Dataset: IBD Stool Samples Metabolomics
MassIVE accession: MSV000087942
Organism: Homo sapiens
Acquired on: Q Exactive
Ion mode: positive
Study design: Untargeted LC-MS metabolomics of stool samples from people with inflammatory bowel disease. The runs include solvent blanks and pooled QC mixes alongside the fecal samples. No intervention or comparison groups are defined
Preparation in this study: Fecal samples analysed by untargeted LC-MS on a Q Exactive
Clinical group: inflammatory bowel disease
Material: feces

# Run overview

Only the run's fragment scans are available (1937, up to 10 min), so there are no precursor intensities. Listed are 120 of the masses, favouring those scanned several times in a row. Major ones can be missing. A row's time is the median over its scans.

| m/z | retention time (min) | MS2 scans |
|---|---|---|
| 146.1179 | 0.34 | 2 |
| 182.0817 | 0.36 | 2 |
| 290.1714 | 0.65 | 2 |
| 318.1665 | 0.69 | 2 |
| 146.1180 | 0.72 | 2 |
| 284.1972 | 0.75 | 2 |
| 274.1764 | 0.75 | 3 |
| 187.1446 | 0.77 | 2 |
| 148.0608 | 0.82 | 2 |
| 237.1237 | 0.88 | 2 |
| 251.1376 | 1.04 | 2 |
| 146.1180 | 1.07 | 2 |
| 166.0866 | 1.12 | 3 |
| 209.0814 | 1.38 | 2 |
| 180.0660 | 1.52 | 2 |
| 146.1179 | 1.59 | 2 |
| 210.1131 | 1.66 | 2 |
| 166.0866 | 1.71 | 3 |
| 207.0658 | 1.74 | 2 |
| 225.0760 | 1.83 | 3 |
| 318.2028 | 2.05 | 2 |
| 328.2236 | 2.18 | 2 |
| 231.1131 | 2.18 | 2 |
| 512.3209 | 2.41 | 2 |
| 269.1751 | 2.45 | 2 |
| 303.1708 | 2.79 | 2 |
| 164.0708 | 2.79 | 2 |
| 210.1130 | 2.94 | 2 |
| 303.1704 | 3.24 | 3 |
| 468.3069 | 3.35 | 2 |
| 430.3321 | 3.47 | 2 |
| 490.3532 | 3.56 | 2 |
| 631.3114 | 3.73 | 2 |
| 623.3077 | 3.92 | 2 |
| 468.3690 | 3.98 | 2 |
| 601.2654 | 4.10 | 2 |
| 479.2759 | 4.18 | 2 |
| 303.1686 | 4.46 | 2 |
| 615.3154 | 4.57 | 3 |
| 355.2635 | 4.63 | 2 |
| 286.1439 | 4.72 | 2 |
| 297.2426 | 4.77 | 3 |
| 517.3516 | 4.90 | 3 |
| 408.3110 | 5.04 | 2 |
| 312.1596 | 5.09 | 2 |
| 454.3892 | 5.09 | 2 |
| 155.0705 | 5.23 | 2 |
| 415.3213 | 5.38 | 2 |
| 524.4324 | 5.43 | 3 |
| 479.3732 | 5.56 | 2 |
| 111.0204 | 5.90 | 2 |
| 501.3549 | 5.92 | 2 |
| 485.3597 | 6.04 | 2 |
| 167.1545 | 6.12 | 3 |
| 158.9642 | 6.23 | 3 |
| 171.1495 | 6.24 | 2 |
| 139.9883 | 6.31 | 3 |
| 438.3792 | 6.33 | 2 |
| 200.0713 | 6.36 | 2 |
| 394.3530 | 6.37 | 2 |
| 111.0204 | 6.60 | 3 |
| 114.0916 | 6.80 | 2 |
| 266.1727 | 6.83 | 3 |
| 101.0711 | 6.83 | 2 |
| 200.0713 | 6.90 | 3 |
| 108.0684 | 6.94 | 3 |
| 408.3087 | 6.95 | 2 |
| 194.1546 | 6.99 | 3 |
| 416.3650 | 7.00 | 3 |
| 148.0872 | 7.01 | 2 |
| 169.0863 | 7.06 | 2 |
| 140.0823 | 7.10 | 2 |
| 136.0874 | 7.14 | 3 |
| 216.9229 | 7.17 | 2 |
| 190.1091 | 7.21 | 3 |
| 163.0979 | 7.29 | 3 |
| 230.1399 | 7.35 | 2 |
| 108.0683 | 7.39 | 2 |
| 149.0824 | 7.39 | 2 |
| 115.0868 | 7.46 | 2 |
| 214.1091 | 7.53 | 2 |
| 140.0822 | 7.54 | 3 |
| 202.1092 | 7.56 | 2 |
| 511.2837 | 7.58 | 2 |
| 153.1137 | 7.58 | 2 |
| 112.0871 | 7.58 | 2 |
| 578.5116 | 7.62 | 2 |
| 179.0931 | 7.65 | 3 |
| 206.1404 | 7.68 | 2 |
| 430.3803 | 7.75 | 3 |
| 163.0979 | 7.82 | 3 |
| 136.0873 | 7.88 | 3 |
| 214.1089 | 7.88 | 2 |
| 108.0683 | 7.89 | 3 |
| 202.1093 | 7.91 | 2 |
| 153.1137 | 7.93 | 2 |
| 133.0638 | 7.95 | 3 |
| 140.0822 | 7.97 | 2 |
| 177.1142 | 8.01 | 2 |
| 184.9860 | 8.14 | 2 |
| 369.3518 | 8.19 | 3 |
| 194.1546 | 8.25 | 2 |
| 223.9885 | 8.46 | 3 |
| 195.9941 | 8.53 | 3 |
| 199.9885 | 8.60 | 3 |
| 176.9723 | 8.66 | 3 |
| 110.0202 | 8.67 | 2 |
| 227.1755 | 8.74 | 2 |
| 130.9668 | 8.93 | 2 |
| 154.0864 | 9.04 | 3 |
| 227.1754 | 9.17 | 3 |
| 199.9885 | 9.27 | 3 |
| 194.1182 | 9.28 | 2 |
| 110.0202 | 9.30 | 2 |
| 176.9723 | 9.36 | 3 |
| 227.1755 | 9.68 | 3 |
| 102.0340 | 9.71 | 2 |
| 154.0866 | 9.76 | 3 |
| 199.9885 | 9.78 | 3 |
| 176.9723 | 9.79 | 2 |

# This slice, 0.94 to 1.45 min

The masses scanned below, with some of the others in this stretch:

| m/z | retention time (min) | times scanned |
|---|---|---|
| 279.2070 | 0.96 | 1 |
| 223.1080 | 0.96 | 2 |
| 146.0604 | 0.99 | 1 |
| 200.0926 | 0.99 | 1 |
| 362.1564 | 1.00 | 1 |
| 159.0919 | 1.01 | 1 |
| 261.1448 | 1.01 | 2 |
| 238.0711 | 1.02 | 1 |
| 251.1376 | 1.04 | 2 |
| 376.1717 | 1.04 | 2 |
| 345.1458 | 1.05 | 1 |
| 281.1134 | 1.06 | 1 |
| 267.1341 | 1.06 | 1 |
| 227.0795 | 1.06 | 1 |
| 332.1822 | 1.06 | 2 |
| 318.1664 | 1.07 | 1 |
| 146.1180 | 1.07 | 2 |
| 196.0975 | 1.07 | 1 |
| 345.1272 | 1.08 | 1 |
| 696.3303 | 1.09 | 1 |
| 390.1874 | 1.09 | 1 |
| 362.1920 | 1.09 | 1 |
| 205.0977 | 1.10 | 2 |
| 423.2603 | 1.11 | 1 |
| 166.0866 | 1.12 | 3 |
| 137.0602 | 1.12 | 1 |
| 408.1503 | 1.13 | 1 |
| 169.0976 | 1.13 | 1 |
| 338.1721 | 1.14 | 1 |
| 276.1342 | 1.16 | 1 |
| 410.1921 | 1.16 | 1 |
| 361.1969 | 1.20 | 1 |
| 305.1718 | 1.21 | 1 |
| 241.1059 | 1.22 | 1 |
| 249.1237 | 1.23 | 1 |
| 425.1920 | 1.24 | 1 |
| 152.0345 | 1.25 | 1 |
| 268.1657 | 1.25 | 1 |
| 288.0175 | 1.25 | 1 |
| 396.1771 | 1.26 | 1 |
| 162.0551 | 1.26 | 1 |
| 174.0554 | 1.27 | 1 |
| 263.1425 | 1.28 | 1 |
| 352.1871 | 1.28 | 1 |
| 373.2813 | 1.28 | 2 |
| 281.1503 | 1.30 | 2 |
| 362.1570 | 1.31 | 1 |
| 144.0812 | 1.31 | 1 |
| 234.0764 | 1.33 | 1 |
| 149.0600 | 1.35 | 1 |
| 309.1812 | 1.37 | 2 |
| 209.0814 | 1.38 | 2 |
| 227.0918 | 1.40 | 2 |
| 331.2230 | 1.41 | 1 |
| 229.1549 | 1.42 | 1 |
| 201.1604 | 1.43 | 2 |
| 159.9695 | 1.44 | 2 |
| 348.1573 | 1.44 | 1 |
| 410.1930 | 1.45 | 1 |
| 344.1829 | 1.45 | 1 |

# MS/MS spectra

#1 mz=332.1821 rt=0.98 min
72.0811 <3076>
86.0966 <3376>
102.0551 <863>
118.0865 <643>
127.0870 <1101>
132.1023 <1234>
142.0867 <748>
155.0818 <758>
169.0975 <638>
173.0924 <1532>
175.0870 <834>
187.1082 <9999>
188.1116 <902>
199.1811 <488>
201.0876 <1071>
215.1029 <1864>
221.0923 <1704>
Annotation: [M+H]+ of C14H25N3O6; a weak lead is Asp-Val-Val, CC(C)C(NC(=O)C(NC(=O)C(N)CC(=O)O)C(C)C)C(=O)O or something close to it. Likely class: Polypeptides.
Peak assignments: 72.0811 C4H10N+ | 86.0966 C5H12N+ | 102.0551 C4H8NO2+ | 118.0865 C5H12NO2+ | 127.0870 C6H11N2O+ | 132.1023 C6H14NO2+ | 142.0867 C7H12NO2+ (loss of C7H14N2O4) | 155.0818 C7H11N2O2+ (loss of C7H15NO4) | 169.0975 C8H13N2O2+ (loss of C6H13NO4) | 173.0924 C7H13N2O3+ (loss of C7H13NO3) | 175.0870 C10H11N2O+ | 187.1082 C8H15N2O3+ (loss of C6H11NO3) | 199.1811 C11H23N2O+ (loss of C3H3NO5) | 201.0876 C8H13N2O4+ (loss of C6H13NO2) | 215.1029 C9H15N2O4+ (loss of C5H11NO2) | 221.0923 C11H13N2O3+

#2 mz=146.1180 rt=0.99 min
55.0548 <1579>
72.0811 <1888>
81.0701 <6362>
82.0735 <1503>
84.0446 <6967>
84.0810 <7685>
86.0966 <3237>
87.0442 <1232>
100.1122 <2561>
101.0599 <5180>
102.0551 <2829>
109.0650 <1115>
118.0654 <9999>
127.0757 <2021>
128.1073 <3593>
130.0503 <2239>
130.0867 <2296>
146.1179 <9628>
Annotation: The ion is C7H16NO2+.
Peak assignments: 55.0548 C4H7+ (loss of C3H9NO2) | 72.0811 C4H10N+ (loss of C3H6O2) | 81.0701 C6H9+ | 84.0446 C4H6NO+ | 84.0810 C5H10N+ (loss of C2H6O2) | 86.0966 C5H12N+ (loss of C2H4O2) | 87.0442 C4H7O2+ (loss of C3H9N) | 100.1122 C6H14N+ (loss of CH2O2) | 101.0599 C5H9O2+ (loss of C2H7N) | 102.0551 C4H8NO2+ (loss of C3H8) | 128.1073 C7H14NO+ (loss of H2O) | 130.0867 C6H12NO2+ (loss of CH4) | 146.1179 C7H16NO2+ (precursor)

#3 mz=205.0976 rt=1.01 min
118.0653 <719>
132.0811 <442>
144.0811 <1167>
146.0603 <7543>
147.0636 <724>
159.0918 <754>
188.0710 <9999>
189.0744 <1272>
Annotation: [M+H]+ of Tryptophan (C11H12N2O2); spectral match. NC(Cc1c[nH]c2ccccc12)C(=O)O The isomer O=C(O)CNCc1c[nH]c2ccccc12 fits about as well. Belongs to Organoheterocyclic compounds > Indoles and derivatives.
Peak assignments: 118.0653 C8H8N+ (loss of C3H5NO2) | 132.0811 C9H10N+ (loss of C2H3NO2) | 144.0811 C10H10N+ (loss of CH3NO2) | 146.0603 C9H8NO+ (loss of C2H5NO) | 159.0918 C10H11N2+ (loss of CH2O2) | 188.0710 C11H10NO2+ (loss of NH3)

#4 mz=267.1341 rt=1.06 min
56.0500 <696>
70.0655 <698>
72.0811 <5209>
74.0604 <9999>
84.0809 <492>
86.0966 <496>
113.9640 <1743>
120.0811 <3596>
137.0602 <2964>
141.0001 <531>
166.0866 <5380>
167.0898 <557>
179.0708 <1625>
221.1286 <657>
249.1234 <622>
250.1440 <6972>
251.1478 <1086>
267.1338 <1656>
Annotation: [M+H]+ of C13H18N2O4; probably H-Thr-Phe-OH, CC(O)C(N)C(=O)NC(Cc1ccccc1)C(=O)O or a near isomer. Likely class: Carboxylic acids and derivatives.
Peak assignments: 56.0500 C3H6N+ | 70.0655 C4H8N+ (loss of C9H11NO4) | 72.0811 C4H10N+ (loss of C9H9NO4) | 74.0604 C3H8NO+ (loss of C10H11NO3) | 84.0809 C5H10N+ (loss of C8H9NO4) | 86.0966 C5H12N+ (loss of C8H7NO4) | 120.0811 C8H10N+ (loss of C5H9NO4) | 137.0602 C8H9O2+ (loss of C5H10N2O2) | 166.0866 C9H12NO2+ (loss of C4H7NO2) | 179.0708 C10H11O3+ (loss of C3H8N2O) | 221.1286 C12H17N2O2+ (loss of CH2O2) | 249.1234 C13H17N2O3+ (loss of H2O) | 267.1338 C13H19N2O4+ (precursor)

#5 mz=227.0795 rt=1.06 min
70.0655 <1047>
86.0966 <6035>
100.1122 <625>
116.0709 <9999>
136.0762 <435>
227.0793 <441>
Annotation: Appears at about the same time as scan 3, and together they fit one molecule, C11H12N2O2, as [M+H]+ there and [M+Na]+ here. Tentatively Tryptophan, NC(Cc1c[nH]c2ccccc12)C(=O)O (C11H12N2O2, [M+Na]+).
Peak assignments: 70.0655 C4H8N+ (loss of C7H4NNaO2) | 116.0709 C5H10NO2+ (loss of C6H2NNa) | 136.0762 C8H10NO+ (loss of C3H2NNaO) | 227.0793 C11H12N2NaO2+ (precursor)
Ranked candidates for C11H12N2O2 [M+Na]+: Tryptophan, NC(Cc1c[nH]c2ccccc12)C(=O)O 0.58 | something else 0.42

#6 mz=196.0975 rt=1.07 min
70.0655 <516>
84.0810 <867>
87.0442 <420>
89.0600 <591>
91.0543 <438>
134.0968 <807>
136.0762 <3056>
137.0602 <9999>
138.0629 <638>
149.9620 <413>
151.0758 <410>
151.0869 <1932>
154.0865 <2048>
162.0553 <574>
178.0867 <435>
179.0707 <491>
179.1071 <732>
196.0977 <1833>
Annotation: C10H13NO3, seen as [M+H]+; assigned to N-Acetyldopamine, CC(=O)NCCc1ccc(O)c(O)c1. Likely class: Phenols.
Peak assignments: 70.0655 C4H8N+ (loss of C6H6O3) | 84.0810 C5H10N+ (loss of C5H4O3) | 87.0442 C4H7O2+ (loss of C6H7NO) | 89.0600 C4H9O2+ (loss of C6H5NO) | 91.0543 C7H7+ benzyl/tropylium | 134.0968 C9H12N+ (loss of CH2O3) | 136.0762 C8H10NO+ (loss of C2H4O2) | 137.0602 C8H9O2+ (loss of C2H5NO) | 151.0758 C9H11O2+ (loss of CH3NO) | 154.0865 C8H12NO2+ (loss of C2H2O) | 162.0553 C9H8NO2+ | 178.0867 C10H12NO2+ (loss of H2O) | 179.0707 C10H11O3+ (loss of NH3) | 196.0977 C10H14NO3+ (precursor)
Ranked candidates for C10H13NO3 [M+H]+: N-Acetyldopamine, CC(=O)NCCc1ccc(O)c(O)c1 0.94 | something else 0.06

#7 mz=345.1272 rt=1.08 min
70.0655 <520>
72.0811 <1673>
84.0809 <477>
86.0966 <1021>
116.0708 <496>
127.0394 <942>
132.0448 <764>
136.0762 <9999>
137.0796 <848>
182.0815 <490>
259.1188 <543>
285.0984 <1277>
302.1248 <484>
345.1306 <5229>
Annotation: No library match. Ranked ion formulas (unconfirmed): C18H21N2O3S+, score 0.57; C12H22N2NaO8+, score 0.10. Top candidate: [M+H]+ of C18H20N2O3S. If C18H21N2O3S+: peaks explained: 182.0815 C9H12NO3+, 136.0762 C8H10NO+, 132.0448 C8H6NO+, 127.0394 C6H7O3+, 116.0708 C5H10NO2+, 86.0966 C5H12N+, 84.0809 C5H10N+, 72.0811 C4H10N+, 70.0655 C4H8N+.

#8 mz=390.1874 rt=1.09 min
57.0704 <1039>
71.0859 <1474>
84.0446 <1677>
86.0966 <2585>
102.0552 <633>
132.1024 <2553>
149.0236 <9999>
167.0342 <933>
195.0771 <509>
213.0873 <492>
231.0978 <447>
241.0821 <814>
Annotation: [M+H]+ of C16H27N3O8; a weak lead is Glu-Glu-Ile, CCC(C)C(NC(=O)C(CCC(=O)O)NC(=O)C(N)CCC(=O)O)C(=O)O or something close to it. Likely class: Polypeptides.
Peak assignments: 57.0704 C4H9+ | 71.0859 C5H11+ | 84.0446 C4H6NO+ | 86.0966 C5H12N+ | 102.0552 C4H8NO2+ | 132.1024 C6H14NO2+ | 149.0236 C8H5O3+ | 167.0342 C8H7O4+ | 195.0771 C9H11N2O3+ (loss of C7H17NO5) | 213.0873 C9H13N2O4+ (loss of C7H15NO4) | 231.0978 C9H15N2O5+ (loss of C7H13NO3) | 241.0821 C10H13N2O5+ (loss of C6H15NO3)

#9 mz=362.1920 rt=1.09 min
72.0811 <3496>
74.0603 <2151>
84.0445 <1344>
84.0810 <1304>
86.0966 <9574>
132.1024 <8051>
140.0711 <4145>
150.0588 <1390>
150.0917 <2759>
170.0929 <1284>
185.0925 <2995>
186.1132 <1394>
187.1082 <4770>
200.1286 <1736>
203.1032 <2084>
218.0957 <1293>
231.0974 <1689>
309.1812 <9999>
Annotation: Likely formula C15H27N3O7 ([M+H]+, ion C15H28N3O7+).
Peak assignments: 72.0811 C4H10N+ | 74.0603 C3H8NO+ | 84.0445 C4H6NO+ | 84.0810 C5H10N+ | 86.0966 C5H12N+ | 132.1024 C6H14NO2+ | 140.0711 C7H10NO2+ | 150.0917 C9H12NO+ | 170.0929 C7H12N3O2+ (loss of C8H16O5) | 185.0925 C8H13N2O3+ (loss of C7H15NO4) | 186.1132 C9H16NO3+ (loss of C6H12N2O4) | 187.1082 C8H15N2O3+ (loss of C7H13NO4) | 200.1286 C10H18NO3+ (loss of C5H10N2O4) | 203.1032 C8H15N2O4+ (loss of C7H13NO3) | 231.0974 C9H15N2O5+ (loss of C6H13NO2)

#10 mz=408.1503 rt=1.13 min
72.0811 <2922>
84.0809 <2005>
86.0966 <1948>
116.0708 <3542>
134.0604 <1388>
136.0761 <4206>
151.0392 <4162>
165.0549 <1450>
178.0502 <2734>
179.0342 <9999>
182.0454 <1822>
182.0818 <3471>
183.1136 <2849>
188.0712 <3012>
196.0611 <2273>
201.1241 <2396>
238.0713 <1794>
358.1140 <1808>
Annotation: Likely formula C16H25NO11 ([M+H]+, ion C16H26NO11+). Likely class: Organooxygen compounds.
Peak assignments: 72.0811 C4H10N+ | 84.0809 C5H10N+ | 86.0966 C5H12N+ | 116.0708 C5H10NO2+ | 134.0604 C8H8NO+ | 136.0761 C8H10NO+ | 151.0392 C8H7O3+ | 165.0549 C9H9O3+ | 178.0502 C9H8NO3+ | 179.0342 C9H7O4+ | 182.0454 C8H8NO4+ | 182.0818 C9H12NO3+ | 188.0712 C11H10NO2+ | 196.0611 C9H10NO4+ | 358.1140 C15H20NO9+
Ranked candidates for C16H25NO11 [M+H]+: COC1(C(=O)O)CC(O)C(NC(C)=O)C(C(OC(C)=O)C(O)COC(C)=O)O1 (in silico) 0.06 | COC1(C(=O)O)CC(OC(C)=O)C(NC(C)=O)C(C(O)C(O)COC(C)=O)O1 0.03 | COC(COC(C)=O)C(OC(C)=O)C1OC(O)(C(=O)O)CC(O)C1NC(C)=O (in silico) 0.03 | something else 0.88

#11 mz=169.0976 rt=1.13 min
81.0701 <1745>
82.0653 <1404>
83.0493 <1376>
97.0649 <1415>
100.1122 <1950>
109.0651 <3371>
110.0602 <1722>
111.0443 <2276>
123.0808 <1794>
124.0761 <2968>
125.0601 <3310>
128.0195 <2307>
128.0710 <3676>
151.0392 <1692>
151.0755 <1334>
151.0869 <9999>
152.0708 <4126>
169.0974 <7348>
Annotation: The ion is C8H13N2O2+.
Peak assignments: 81.0701 C6H9+ (loss of C2H4N2O2) | 82.0653 C5H8N+ (loss of C3H5NO2) | 83.0493 C5H7O+ (loss of C3H6N2O) | 97.0649 C6H9O+ (loss of C2H4N2O) | 109.0651 C7H9O+ (loss of CH4N2O) | 110.0602 C6H8NO+ (loss of C2H5NO) | 111.0443 C6H7O2+ (loss of C2H6N2) | 124.0761 C7H10NO+ (loss of CH3NO) | 125.0601 C7H9O2+ (loss of CH4N2) | 128.0710 C6H10NO2+ (loss of C2H3N) | 151.0869 C8H11N2O+ (loss of H2O) | 152.0708 C8H10NO2+ (loss of NH3) | 169.0974 C8H13N2O2+ (precursor)

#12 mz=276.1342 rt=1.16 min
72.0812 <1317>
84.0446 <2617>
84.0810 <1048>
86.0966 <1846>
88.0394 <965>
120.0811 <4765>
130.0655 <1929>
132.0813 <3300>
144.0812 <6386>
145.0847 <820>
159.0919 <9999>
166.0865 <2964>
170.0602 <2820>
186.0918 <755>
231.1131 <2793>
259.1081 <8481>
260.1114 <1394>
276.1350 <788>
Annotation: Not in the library, but it fragments like Trp-Phe (NC(Cc1c[nH]c2ccccc12)C(=O)NC(Cc1ccccc1)C(=O)O) offset by -76.0313 = -C6H4. (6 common, 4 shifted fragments) That gives C14H17N3O3 ([M+H]+). The scaffold is a hypothesis.
Peak assignments: 84.0446 C4H6NO+ (loss of C10H12N2O2) | 120.0811 C8H10N+ (loss of C6H8N2O3) | 130.0655 C9H8N+ (loss of C5H10N2O3) | 132.0813 C9H10N+ (loss of C5H8N2O3) | 144.0812 C10H10N+ (loss of C4H8N2O3) | 159.0919 C10H11N2+ (loss of C4H7NO3) | 166.0865 C9H12NO2+ (loss of C5H6N2O) | 170.0602 C11H8NO+ (loss of C3H10N2O2) | 231.1131 C13H15N2O2+ (loss of CH3NO) | 259.1081 C14H15N2O3+ (loss of NH3) | 276.1350 C14H18N3O3+ (precursor)

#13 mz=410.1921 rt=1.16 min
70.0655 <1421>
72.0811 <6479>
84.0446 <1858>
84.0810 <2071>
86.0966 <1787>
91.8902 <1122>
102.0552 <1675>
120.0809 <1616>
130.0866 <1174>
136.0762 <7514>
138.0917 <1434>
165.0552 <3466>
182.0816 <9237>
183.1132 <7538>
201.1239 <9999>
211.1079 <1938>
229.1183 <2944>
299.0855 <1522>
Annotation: [M+H]+ of C19H27N3O7; probably Glu-Val-Tyr, CC(C)C(NC(=O)C(N)CCC(=O)O)C(=O)NC(Cc1ccc(O)cc1)C(=O)O or a near isomer. Likely class: Polypeptides.
Peak assignments: 70.0655 C4H8N+ | 72.0811 C4H10N+ | 84.0446 C4H6NO+ | 84.0810 C5H10N+ | 86.0966 C5H12N+ | 102.0552 C4H8NO2+ | 120.0809 C8H10N+ | 130.0866 C6H12NO2+ | 136.0762 C8H10NO+ | 138.0917 C8H12NO+ | 165.0552 C9H9O3+ | 182.0816 C9H12NO3+ | 183.1132 C9H15N2O2+ | 201.1239 C9H17N2O3+ | 211.1079 C10H15N2O3+ (loss of C9H13NO4) | 229.1183 C10H17N2O4+ (loss of C9H11NO3)

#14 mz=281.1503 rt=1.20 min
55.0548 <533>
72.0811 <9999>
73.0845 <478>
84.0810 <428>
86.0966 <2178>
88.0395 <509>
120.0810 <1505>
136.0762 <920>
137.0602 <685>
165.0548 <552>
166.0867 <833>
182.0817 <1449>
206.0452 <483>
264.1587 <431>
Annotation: Tentative: Val-Tyr (C14H20N2O4, [M+H]+), CC(C)C(N)C(=O)NC(Cc1ccc(O)cc1)C(=O)O, or a close isomer. Belongs to Organic acids and derivatives > Carboxylic acids and derivatives.
Peak assignments: 55.0548 C4H7+ | 72.0811 C4H10N+ | 136.0762 C8H10NO+ (loss of C6H11NO3) | 165.0548 C9H9O3+ (loss of C5H12N2O) | 182.0817 C9H12NO3+ (loss of C5H9NO)

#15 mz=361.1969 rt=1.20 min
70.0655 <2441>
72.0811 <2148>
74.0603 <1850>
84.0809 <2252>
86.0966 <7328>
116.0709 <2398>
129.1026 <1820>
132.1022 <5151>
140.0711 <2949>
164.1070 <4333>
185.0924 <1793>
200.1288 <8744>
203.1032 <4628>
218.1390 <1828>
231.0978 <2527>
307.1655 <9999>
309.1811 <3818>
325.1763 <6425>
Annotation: Likely formula C16H28N2O7 ([M+H]+, ion C16H29N2O7+).
Peak assignments: 70.0655 C4H8N+ | 72.0811 C4H10N+ | 74.0603 C3H8NO+ | 84.0809 C5H10N+ | 86.0966 C5H12N+ | 116.0709 C5H10NO2+ | 129.1026 C6H13N2O+ | 132.1022 C6H14NO2+ | 140.0711 C7H10NO2+ | 164.1070 C10H14NO+ (loss of C6H15NO6) | 185.0924 C8H13N2O3+ (loss of C8H16O4) | 200.1288 C10H18NO3+ (loss of C6H11NO4) | 203.1032 C8H15N2O4+ (loss of C8H14O3) | 218.1390 C10H20NO4+ (loss of C6H9NO3) | 231.0978 C9H15N2O5+ (loss of C7H14O2) | 307.1655 C16H23N2O4+ (loss of 3 H2O) | 325.1763 C16H25N2O5+ (loss of 2 H2O)

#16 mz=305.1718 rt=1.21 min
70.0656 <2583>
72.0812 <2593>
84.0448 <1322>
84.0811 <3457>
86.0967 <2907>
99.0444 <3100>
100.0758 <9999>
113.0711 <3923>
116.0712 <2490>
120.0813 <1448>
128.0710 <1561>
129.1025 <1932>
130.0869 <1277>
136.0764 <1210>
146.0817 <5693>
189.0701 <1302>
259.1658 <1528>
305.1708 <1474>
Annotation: Likely formula C13H24N2O6 ([M+H]+, ion C13H25N2O6+). Likely class: Carboxylic acids and derivatives.
Peak assignments: 70.0656 C4H8N+ | 72.0812 C4H10N+ | 84.0448 C4H6NO+ | 84.0811 C5H10N+ | 86.0967 C5H12N+ | 99.0444 C5H7O2+ | 100.0758 C5H10NO+ | 113.0711 C5H9N2O+ (loss of C8H16O5) | 116.0712 C5H10NO2+ (loss of C8H15NO4) | 120.0813 C8H10N+ | 128.0710 C6H10NO2+ (loss of C7H15NO4) | 129.1025 C6H13N2O+ (loss of C7H12O5) | 130.0869 C6H12NO2+ (loss of C7H13NO4) | 136.0764 C8H10NO+ | 146.0817 C6H12NO3+ (loss of C7H13NO3) | 259.1658 C12H23N2O4+ (loss of CH2O2) | 305.1708 C13H25N2O6+ (precursor)

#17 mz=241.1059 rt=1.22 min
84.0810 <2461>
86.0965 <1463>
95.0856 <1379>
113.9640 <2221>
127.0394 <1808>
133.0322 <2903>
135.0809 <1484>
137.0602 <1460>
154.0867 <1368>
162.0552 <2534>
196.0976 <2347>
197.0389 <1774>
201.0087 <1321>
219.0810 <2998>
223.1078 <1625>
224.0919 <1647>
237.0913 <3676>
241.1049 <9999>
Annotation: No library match. No confident formula. Small ions: 137.0602 C8H9O2+, 135.0809 C9H11O+, 127.0394 C6H7O3+, 95.0856 C7H11+, 86.0965 C5H12N+, 84.0810 C5H10N+. Possible markers: 86.0965 (leucine or isoleucine immonium), 84.0810 (lysine or pipecolate immonium).

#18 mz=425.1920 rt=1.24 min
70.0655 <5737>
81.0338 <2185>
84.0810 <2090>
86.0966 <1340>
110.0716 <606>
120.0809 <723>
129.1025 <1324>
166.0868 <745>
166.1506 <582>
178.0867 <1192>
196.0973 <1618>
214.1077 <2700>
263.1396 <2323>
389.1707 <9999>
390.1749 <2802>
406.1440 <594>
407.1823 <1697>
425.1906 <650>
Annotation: Likely formula C20H28N2O8 ([M+H]+, ion C20H29N2O8+). Likely class: Carboxylic acids and derivatives.
Peak assignments: 70.0655 C4H8N+ | 81.0338 C5H5O+ | 84.0810 C5H10N+ | 86.0966 C5H12N+ | 120.0809 C8H10N+ | 129.1025 C6H13N2O+ | 166.0868 C9H12NO2+ | 178.0867 C10H12NO2+ | 196.0973 C10H14NO3+ | 214.1077 C10H16NO4+ | 263.1396 C14H19N2O3+ (loss of C6H10O5) | 389.1707 C20H25N2O6+ (loss of 2 H2O) | 407.1823 C20H27N2O7+ (loss of H2O) | 425.1906 C20H29N2O8+ (precursor)
Ranked candidates for C20H28N2O8 [M+H]+: O=C(O)C(Cc1ccccc1)NC(=O)C1CCCN1CC(=O)C(O)C(O)C(O)CO (in silico) 0.10 | O=C(O)C(Cc1ccccc1)NC(=O)C1CCCN1CC1(O)OC(CO)C(O)C1O (in silico) 0.09 | something else 0.81

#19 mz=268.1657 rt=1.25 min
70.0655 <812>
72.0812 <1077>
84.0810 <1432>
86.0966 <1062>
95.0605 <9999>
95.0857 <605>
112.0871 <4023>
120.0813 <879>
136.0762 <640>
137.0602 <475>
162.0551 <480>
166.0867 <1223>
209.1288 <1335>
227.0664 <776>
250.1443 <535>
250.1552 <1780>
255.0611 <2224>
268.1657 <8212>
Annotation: Likely formula C13H21N3O3 ([M+H]+, ion C13H22N3O3+).
Peak assignments: 70.0655 C4H8N+ (loss of C9H14N2O3) | 72.0812 C4H10N+ (loss of C9H12N2O3) | 84.0810 C5H10N+ (loss of C8H12N2O3) | 86.0966 C5H12N+ (loss of C8H10N2O3) | 95.0605 C5H7N2+ (loss of C8H15NO3) | 95.0857 C7H11+ (loss of C6H11N3O3) | 112.0871 C5H10N3+ (loss of C8H12O3) | 120.0813 C8H10N+ (loss of C5H12N2O3) | 136.0762 C8H10NO+ (loss of C5H12N2O2) | 137.0602 C8H9O2+ (loss of C5H13N3O) | 166.0867 C9H12NO2+ (loss of C4H10N2O) | 209.1288 C11H17N2O2+ (loss of C2H5NO) | 250.1552 C13H20N3O2+ (loss of H2O) | 268.1657 C13H22N3O3+ (precursor)
Ranked candidates for C13H21N3O3 [M+H]+: O=C(O)CCCCCCC(=O)NCCc1cnc[nH]1 (in silico) 0.14 | 2-(heptanoylamino)-3-(1H-imidazol-5-yl)propanoic acid, CCCCCCC(=O)NC(Cc1cnc[nH]1)C(=O)O (in silico) 0.08 | His-C7:0, CCCCCCC(=O)NC(Cc1ncc[nH]1)C(=O)O 0.05 | something else 0.73

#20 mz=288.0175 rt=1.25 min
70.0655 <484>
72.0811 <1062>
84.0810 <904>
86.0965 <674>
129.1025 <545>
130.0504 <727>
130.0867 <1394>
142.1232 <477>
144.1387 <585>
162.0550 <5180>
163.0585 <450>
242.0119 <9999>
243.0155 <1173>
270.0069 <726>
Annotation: Likely formula C10H9NO7S ([M+H]+, ion C10H10NO7S+).
Peak assignments: 162.0550 C9H8NO2+ (loss of CH2O5S) | 242.0119 C9H8NO5S+ (loss of CH2O2) | 270.0069 C10H8NO6S+ (loss of H2O)
Ranked candidates for C10H9NO7S [M+H]+: O=C(O)CC1C(=O)Nc2ccc(OS(=O)(=O)O)cc21 (in silico) 0.11 | something else 0.89

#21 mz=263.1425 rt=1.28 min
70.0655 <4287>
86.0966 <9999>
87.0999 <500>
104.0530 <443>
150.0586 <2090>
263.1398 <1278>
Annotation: The ion is C11H23N2O3S+. Likely class: Carboxylic acids and derivatives.
Peak assignments: 70.0655 C4H8N+ (loss of C7H15NO3S) | 86.0966 C5H12N+ (loss of C6H11NO3S) | 104.0530 C4H10NS+ (loss of C7H13NO3) | 150.0586 C5H12NO2S+ (loss of C6H11NO)

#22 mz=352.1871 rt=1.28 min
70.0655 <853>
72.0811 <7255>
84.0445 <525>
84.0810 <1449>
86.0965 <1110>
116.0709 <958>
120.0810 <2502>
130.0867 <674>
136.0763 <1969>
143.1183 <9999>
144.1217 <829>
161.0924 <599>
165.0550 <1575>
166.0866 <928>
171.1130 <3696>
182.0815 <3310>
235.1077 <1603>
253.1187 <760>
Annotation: Likely formula C17H25N3O5 ([M+H]+, ion C17H26N3O5+). Likely class: Polypeptides.
Peak assignments: 70.0655 C4H8N+ | 72.0811 C4H10N+ | 84.0445 C4H6NO+ | 84.0810 C5H10N+ | 86.0965 C5H12N+ | 116.0709 C5H10NO2+ | 120.0810 C8H10N+ | 130.0867 C6H12NO2+ | 136.0763 C8H10NO+ | 143.1183 C7H15N2O+ | 161.0924 C6H13N2O3+ (loss of C11H13NO2) | 165.0550 C9H9O3+ (loss of C8H17N3O2) | 166.0866 C9H12NO2+ (loss of C8H14N2O3) | 171.1130 C8H15N2O2+ (loss of C9H11NO3) | 182.0815 C9H12NO3+ (loss of C8H14N2O2) | 235.1077 C12H15N2O3+ (loss of C5H11NO2) | 253.1187 C12H17N2O4+ (loss of C5H9NO)
Ranked candidates for C17H25N3O5 [M+H]+: Ala-Val-Tyr, CC(N)C(=O)NC(C(=O)NC(Cc1ccc(O)cc1)C(=O)O)C(C)C 0.51 | Val-Ala-Tyr, CC(NC(=O)C(N)C(C)C)C(=O)NC(Cc1ccc(O)cc1)C(=O)O 0.10 | Gly-Leu-Tyr, CC(C)CC(NC(=O)CN)C(=O)NC(Cc1ccc(O)cc1)C(=O)O 0.08 | something else 0.31

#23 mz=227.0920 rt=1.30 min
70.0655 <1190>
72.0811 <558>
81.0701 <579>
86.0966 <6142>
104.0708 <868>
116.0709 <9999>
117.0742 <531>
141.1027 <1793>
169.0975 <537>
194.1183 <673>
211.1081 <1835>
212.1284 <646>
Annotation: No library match. No confident formula. Small ions: 169.0975 C8H13N2O2+, 116.0709 C5H10NO2+, 104.0708 C4H10NO2+, 81.0701 C6H9+, 72.0811 C4H10N+, 70.0655 C4H8N+.

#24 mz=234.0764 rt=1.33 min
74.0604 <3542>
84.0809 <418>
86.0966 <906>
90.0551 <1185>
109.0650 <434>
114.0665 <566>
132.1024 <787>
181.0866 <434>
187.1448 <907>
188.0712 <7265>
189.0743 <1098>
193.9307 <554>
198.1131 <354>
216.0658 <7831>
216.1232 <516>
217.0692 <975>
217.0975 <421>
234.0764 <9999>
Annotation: Likely formula C12H11NO4 ([M+H]+, ion C12H12NO4+).
Peak assignments: 109.0650 C7H9O+ (loss of C5H3NO3) | 188.0712 C11H10NO2+ (loss of CH2O2) | 216.0658 C12H10NO3+ (loss of H2O) | 234.0764 C12H12NO4+ (precursor)

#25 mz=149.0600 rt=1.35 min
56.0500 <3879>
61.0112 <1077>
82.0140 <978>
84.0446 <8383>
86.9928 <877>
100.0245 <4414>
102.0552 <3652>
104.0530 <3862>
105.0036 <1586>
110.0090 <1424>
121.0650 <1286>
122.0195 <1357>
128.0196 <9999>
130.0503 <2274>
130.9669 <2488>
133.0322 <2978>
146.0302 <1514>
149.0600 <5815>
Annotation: Ion formula probably C9H9O2+. Another ion of the same compound would help confirm this. Much of the strong signal is not assigned to this ion.

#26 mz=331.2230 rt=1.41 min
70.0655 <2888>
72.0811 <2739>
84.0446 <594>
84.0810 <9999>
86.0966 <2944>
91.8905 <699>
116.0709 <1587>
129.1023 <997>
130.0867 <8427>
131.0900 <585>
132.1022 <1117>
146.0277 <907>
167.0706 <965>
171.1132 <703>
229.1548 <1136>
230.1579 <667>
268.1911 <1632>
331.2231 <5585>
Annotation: Likely formula C16H30N2O5 ([M+H]+, ion C16H31N2O5+). Likely class: Carboxylic acids and derivatives.
Peak assignments: 70.0655 C4H8N+ | 72.0811 C4H10N+ | 84.0446 C4H6NO+ | 84.0810 C5H10N+ | 86.0966 C5H12N+ | 116.0709 C5H10NO2+ | 129.1023 C6H13N2O+ | 130.0867 C6H12NO2+ | 132.1022 C6H14NO2+ (loss of C10H17NO3) | 167.0706 C9H11O3+ | 171.1132 C8H15N2O2+ (loss of C8H16O3) | 229.1548 C11H21N2O3+ (loss of C5H10O2) | 268.1911 C15H26NO3+ (loss of CH5NO2) | 331.2231 C16H31N2O5+ (precursor)

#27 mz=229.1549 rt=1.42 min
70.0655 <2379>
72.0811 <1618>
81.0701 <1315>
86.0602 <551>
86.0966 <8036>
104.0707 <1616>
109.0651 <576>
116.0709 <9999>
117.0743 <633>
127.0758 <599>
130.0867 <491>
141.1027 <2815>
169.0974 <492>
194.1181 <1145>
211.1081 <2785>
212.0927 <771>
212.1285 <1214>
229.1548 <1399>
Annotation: Likely formula C11H20N2O3 ([M+H]+, ion C11H21N2O3+). Likely class: Carboxylic acids and derivatives.
Peak assignments: 70.0655 C4H8N+ (loss of C7H13NO3) | 72.0811 C4H10N+ (loss of C7H11NO3) | 81.0701 C6H9+ (loss of C5H12N2O3) | 86.0602 C4H8NO+ (loss of C7H13NO2) | 86.0966 C5H12N+ (loss of C6H9NO3) | 104.0707 C4H10NO2+ (loss of C7H11NO) | 109.0651 C7H9O+ (loss of C4H12N2O2) | 116.0709 C5H10NO2+ (loss of C6H11NO) | 127.0758 C7H11O2+ (loss of C4H10N2O) | 130.0867 C6H12NO2+ (loss of C5H9NO) | 141.1027 C7H13N2O+ (loss of C4H8O2) | 169.0974 C8H13N2O2+ (loss of C3H8O) | 194.1181 C11H16NO2+ (loss of H2O + NH3) | 212.1285 C11H18NO3+ (loss of NH3) | 229.1548 C11H21N2O3+ (precursor)

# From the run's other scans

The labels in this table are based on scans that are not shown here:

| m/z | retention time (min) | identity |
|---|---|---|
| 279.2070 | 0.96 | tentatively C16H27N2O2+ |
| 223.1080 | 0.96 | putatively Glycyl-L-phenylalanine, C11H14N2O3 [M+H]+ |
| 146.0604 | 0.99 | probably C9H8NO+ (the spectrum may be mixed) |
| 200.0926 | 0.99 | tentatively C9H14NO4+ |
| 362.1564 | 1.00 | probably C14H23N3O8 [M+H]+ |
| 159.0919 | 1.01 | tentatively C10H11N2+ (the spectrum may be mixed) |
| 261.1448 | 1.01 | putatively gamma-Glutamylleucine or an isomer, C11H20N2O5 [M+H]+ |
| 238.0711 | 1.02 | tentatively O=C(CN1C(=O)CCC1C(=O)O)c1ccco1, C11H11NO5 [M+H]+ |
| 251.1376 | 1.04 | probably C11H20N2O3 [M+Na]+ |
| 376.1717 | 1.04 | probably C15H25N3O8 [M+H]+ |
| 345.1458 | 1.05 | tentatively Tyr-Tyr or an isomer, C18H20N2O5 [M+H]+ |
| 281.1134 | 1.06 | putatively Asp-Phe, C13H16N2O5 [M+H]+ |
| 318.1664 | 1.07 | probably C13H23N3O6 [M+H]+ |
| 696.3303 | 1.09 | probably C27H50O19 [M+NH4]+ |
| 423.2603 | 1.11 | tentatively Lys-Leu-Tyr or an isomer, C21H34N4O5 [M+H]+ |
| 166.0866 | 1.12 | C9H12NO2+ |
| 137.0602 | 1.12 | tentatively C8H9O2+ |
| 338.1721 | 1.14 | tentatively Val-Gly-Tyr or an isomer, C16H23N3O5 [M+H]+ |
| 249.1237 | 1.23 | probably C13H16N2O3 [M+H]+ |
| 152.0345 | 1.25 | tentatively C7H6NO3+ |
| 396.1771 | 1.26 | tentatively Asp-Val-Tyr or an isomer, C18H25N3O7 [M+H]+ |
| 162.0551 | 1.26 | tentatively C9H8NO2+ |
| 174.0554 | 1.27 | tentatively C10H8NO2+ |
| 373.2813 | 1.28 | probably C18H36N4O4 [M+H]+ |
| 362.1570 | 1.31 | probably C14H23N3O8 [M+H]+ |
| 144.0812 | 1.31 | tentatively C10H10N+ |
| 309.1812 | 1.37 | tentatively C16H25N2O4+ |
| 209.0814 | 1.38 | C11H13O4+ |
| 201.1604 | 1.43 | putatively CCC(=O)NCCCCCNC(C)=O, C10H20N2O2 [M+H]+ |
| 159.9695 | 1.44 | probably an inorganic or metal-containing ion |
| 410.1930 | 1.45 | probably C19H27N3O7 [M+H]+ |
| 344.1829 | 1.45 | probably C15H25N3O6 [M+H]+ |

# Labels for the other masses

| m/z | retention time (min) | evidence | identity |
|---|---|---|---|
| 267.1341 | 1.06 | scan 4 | likely H-Thr-Phe-OH or an isomer, C13H18N2O4 [M+H]+ |
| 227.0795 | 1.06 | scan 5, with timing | probably [M+Na]+ of the molecule that gives 205.0977 (putatively Tryptophan or an isomer) |
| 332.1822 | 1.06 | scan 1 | tentatively Asp-Val-Val or an isomer, C14H25N3O6 [M+H]+ |
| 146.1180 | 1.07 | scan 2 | C7H16NO2+ |
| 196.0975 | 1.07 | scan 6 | N-Acetyldopamine, C10H13NO3 [M+H]+ |
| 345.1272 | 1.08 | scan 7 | no label |
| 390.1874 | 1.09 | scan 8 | tentatively Glu-Glu-Ile or an isomer, C16H27N3O8 [M+H]+ |
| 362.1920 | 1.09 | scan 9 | probably C15H27N3O7 [M+H]+ |
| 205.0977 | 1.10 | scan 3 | putatively Tryptophan or an isomer, C11H12N2O2 [M+H]+ |
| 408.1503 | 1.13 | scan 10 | probably C16H25NO11 [M+H]+ |
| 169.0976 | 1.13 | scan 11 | C8H13N2O2+ |
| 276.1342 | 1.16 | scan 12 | probably C14H17N3O3 [M+H]+ |
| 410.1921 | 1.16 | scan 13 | likely Glu-Val-Tyr or an isomer, C19H27N3O7 [M+H]+ |
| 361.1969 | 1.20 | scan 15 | probably C16H28N2O7 [M+H]+ |
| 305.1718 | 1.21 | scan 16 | probably C13H24N2O6 [M+H]+ |
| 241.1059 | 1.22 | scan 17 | no label |
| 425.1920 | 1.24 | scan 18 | probably C20H28N2O8 [M+H]+ |
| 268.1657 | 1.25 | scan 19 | probably C13H21N3O3 [M+H]+ |
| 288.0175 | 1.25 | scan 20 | probably C10H9NO7S [M+H]+ |
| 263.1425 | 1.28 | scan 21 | C11H23N2O3S+ |
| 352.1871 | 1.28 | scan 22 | probably C17H25N3O5 [M+H]+ |
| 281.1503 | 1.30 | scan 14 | tentatively Val-Tyr or an isomer, C14H20N2O4 [M+H]+ |
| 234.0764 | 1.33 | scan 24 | probably C12H11NO4 [M+H]+ |
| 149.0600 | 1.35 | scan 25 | tentatively C9H9O2+ (the spectrum may be mixed) |
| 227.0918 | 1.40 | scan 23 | no label |
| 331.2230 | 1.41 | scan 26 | probably C16H30N2O5 [M+H]+ |
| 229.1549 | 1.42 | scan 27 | probably C11H20N2O3 [M+H]+ |
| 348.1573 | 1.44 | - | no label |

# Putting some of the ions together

- At 1.10 min, 2 masses probably come from one molecule, putatively Tryptophan or an isomer (C11H12N2O2): 205.0977 [M+H]+ and 227.0795 [M+Na]+.